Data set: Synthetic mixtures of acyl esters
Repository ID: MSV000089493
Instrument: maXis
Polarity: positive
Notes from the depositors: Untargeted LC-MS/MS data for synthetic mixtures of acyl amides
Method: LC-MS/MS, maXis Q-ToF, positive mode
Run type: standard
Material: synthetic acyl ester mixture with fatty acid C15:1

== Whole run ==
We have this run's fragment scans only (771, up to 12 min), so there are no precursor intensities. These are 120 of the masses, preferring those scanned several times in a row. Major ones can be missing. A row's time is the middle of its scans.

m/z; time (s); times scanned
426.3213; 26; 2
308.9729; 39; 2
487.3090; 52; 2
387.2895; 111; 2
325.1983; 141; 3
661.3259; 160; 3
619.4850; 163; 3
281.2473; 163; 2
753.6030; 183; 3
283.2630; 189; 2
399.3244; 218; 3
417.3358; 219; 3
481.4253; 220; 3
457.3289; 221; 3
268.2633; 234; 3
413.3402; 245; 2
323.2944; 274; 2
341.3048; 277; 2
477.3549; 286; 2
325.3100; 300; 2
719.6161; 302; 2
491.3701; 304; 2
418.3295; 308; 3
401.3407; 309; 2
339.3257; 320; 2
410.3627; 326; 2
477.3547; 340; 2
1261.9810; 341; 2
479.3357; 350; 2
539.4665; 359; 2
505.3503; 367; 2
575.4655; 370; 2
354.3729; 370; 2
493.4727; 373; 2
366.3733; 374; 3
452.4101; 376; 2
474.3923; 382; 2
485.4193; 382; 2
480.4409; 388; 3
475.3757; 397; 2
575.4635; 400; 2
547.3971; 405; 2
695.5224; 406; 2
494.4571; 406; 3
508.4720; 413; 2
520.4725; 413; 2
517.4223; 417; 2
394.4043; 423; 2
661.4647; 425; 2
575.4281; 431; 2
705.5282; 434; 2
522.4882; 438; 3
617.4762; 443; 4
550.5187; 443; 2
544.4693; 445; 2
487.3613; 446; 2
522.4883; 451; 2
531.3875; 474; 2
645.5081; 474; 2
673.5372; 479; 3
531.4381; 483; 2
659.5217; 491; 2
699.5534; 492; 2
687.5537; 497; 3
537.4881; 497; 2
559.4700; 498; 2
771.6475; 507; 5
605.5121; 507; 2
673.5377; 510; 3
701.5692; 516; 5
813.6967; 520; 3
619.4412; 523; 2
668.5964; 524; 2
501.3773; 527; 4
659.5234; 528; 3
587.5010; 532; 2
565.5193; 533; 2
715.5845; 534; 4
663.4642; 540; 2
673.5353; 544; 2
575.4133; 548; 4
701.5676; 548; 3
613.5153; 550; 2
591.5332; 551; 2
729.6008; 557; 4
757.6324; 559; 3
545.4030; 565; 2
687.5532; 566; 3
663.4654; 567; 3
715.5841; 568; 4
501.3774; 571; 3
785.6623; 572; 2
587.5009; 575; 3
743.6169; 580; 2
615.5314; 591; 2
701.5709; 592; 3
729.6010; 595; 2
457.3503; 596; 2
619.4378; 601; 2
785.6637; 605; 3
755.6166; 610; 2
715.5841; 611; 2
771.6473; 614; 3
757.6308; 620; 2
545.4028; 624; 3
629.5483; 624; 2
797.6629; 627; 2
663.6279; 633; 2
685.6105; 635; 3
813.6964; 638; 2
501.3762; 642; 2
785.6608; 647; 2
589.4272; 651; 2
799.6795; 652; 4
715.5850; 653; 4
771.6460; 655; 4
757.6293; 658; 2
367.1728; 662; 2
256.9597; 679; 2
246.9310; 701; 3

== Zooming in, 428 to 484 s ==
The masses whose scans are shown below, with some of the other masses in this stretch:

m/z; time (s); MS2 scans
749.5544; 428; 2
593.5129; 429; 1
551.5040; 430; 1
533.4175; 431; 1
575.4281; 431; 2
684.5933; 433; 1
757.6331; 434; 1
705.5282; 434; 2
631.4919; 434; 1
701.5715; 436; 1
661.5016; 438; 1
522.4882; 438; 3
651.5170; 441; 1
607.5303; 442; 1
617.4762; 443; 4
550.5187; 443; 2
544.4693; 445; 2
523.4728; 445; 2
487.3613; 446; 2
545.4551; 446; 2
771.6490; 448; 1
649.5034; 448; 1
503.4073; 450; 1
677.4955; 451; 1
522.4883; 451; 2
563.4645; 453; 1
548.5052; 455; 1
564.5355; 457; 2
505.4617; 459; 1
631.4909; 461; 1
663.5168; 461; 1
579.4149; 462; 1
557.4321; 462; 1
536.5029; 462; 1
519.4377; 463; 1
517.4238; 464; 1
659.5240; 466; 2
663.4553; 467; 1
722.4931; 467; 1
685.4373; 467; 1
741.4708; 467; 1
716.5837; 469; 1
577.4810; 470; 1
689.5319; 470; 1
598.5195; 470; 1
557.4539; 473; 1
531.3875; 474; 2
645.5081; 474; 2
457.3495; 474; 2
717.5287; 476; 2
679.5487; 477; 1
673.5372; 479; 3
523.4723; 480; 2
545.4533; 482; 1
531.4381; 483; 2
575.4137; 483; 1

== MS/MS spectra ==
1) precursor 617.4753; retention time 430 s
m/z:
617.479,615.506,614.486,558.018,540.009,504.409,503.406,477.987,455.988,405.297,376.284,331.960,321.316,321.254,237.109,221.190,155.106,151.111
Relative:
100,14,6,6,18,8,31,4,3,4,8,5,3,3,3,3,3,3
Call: Small ions: 155.106 C9H15O2+, 151.111 C10H15O+. No confident formula. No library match.

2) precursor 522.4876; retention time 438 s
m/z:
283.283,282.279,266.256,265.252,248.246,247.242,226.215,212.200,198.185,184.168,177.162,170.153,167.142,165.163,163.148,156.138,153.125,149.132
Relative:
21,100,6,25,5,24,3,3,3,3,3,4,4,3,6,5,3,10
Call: Best ion formula, uncertain: C33H64NO3+. A better scan would help confirm this.

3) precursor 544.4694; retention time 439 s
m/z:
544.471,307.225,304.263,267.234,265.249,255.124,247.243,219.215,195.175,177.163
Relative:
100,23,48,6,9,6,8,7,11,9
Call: Best ion formula, uncertain: C33H63NNaO3+. Another ion of the same compound would help confirm this.

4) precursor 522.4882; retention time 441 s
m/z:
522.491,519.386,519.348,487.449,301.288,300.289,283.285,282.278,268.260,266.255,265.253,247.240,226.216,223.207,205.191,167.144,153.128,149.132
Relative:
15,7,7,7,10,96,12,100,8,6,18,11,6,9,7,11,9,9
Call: Tentatively the lipid Cer 33:2;O2 (C33H63NO3, [M+H]+). A better scan would help confirm this.

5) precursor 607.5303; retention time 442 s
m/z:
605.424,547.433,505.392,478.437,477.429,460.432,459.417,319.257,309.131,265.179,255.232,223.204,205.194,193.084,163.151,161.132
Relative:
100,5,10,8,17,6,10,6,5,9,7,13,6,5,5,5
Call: Best ion formula, uncertain: C38H71O5+. A better scan would help confirm this.

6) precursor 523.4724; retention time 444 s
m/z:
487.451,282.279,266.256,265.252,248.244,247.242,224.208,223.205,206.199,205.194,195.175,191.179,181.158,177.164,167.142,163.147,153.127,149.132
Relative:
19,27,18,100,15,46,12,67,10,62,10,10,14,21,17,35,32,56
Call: The ion is C33H63O4+. Class: Fatty Acyls.

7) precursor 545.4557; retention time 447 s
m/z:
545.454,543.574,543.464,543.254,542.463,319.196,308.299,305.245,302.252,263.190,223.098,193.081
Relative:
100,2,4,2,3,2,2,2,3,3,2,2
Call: Best ion formula, uncertain: C33H62NaO4+. Another ion of the same compound would help confirm this.

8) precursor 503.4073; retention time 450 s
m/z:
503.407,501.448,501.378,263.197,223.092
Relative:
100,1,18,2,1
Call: The ion is C30H56NaO4+. Another ion of the same compound would help confirm this.

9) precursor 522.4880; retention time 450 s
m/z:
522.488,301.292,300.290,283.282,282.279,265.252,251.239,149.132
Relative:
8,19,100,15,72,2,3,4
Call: Best ion formula, uncertain: C33H64NO3+. A better scan would help confirm this.

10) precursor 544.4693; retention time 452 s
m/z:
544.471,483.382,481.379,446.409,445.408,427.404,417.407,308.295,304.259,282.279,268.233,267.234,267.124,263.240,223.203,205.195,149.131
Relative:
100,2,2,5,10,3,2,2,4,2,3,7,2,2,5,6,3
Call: Best ion formula, uncertain: C33H63NNaO3+. Another ion of the same compound would help confirm this.

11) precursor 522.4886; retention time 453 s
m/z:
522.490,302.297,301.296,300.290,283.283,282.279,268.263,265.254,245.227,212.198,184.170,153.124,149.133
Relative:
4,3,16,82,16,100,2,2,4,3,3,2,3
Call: Best ion formula, uncertain: C33H64NO3+. A better scan would help confirm this.

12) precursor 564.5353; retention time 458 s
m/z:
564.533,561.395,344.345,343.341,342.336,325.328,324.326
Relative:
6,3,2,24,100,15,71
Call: Tentative formulas, best first: C36H70NO3+, score 0.79. Top candidate: [M+H]+ of C36H69NO3. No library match.

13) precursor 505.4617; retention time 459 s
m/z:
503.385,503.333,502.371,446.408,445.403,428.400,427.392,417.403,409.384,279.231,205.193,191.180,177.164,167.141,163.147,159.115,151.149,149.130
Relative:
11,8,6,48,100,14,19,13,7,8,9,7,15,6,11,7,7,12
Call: Best ion formula, uncertain: C33H61O3+.

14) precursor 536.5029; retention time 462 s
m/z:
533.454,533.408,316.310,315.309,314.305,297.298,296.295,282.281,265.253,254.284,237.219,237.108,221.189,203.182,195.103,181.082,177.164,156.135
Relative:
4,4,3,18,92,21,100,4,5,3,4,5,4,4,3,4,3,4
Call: Tentative formulas, best first: C34H66NO3+, score 0.17. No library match.

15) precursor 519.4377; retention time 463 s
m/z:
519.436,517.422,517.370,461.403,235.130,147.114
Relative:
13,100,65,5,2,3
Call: Best ion formula, uncertain: C31H60NaO4+. Another ion of the same compound would help confirm this.

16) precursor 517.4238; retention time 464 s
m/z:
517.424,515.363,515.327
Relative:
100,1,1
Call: Best ion formula, uncertain: C31H58NaO4+. Another ion of the same compound would help confirm this.

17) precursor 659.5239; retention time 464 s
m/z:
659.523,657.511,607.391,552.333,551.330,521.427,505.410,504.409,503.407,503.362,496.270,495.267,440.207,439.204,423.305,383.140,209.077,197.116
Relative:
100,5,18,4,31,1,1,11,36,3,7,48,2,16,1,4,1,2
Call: Best ion formula, uncertain: C39H72NaO6+. A better scan would help confirm this.

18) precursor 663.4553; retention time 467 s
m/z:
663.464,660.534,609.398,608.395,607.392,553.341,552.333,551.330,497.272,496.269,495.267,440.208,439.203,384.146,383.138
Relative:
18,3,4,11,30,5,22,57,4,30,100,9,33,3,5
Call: Assigned product ions: 553.341 C34H50O4P+, 383.138 C22H24O4P+. The ion is C42H64O4P+.

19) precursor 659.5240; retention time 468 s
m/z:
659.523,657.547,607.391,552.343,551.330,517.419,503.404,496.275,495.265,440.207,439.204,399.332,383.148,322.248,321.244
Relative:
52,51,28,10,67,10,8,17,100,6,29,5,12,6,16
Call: Best ion formula, uncertain: C39H72NaO6+. A better scan would help confirm this. Much of the strong signal is not assigned to this ion.

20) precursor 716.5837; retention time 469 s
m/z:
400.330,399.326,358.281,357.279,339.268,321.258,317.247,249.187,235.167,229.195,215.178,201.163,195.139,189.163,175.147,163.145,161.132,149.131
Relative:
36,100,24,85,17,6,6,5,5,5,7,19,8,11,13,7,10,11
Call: Best ion formula, uncertain: C44H78NO6+. A better scan would help confirm this.

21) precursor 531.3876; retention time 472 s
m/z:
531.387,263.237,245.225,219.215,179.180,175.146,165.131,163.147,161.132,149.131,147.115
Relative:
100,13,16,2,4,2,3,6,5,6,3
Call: Small ions: 161.132 C12H17+, 149.131 C11H17+. No confident formula. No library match.

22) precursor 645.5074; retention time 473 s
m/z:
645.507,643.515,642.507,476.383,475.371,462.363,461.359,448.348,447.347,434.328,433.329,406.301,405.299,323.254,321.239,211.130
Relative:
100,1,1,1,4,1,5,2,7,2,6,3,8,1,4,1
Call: Best ion formula, uncertain: C38H70NaO6+. A better scan would help confirm this.

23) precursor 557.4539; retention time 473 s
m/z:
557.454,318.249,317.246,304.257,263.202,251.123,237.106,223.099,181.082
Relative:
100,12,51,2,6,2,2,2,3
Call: Ion C34H62NaO4+, likely [M+Na]+ of C34H62O4; structure open. Class: Fatty Acyls. Another ion of the same compound would help confirm this.

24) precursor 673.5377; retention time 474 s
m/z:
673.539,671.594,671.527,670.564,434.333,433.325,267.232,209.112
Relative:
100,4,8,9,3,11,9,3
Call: Best ion formula, uncertain: C40H74NaO6+. A better scan would help confirm this.

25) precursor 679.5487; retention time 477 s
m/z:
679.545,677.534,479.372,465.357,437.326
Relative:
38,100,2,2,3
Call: Tentative formulas, best first: C41H75O7+, score 0.20. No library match.

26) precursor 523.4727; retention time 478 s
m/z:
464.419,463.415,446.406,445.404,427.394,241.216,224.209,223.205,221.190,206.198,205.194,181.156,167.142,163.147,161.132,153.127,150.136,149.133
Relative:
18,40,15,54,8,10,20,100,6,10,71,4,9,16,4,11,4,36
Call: Assigned product ions: 223.205 C15H27O+, 205.194 C15H25+, 163.147 C12H19+, 149.133 C11H17+. The ion is C33H63O4+. Class: Fatty Acyls.

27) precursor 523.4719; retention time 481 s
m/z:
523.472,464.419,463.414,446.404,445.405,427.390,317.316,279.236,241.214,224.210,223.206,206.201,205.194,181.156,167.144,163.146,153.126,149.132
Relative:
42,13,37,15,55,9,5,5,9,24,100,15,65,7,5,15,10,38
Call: The ion is C33H63O4+.

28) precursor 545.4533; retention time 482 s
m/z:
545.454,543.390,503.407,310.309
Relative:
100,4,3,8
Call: Best ion formula, uncertain: C33H62NaO4+. A better scan would help confirm this.

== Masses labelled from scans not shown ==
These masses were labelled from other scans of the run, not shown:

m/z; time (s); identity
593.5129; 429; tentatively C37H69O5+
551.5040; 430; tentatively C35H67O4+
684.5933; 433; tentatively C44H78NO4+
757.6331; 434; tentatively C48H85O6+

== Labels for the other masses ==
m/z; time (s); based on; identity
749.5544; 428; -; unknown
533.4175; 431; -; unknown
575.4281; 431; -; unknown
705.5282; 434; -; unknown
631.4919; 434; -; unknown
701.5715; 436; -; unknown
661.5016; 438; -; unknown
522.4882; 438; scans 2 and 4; tentatively Cer 33:2;O2, C33H63NO3 [M+H]+
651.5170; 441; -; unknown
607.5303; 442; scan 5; tentatively C38H71O5+
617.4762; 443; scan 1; unknown
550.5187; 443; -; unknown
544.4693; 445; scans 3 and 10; tentatively C33H63NNaO3+
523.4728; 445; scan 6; C33H63O4+
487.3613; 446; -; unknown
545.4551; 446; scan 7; tentatively C33H62NaO4+
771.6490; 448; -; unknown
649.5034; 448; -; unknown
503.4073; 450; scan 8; probably C30H56NaO4+
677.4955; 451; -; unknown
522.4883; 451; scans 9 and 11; tentatively C33H64NO3+
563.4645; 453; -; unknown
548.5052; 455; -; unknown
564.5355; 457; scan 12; unknown
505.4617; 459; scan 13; tentatively C33H61O3+
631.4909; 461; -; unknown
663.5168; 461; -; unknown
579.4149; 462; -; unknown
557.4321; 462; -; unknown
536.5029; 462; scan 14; unknown
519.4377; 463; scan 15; tentatively C31H60NaO4+
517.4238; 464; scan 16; tentatively C31H58NaO4+
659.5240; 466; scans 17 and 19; tentatively C39H72NaO6+
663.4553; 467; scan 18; probably C42H64O4P+
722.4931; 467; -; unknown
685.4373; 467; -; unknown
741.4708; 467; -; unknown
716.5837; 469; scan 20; tentatively C44H78NO6+
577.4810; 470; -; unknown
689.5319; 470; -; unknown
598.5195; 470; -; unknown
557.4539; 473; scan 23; probably C34H62O4 [M+Na]+
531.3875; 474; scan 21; unknown
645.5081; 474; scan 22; tentatively C38H70NaO6+
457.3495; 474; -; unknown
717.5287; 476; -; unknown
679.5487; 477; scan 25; unknown
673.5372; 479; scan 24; tentatively C40H74NaO6+
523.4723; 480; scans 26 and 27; C33H63O4+
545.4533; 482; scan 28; tentatively C33H62NaO4+
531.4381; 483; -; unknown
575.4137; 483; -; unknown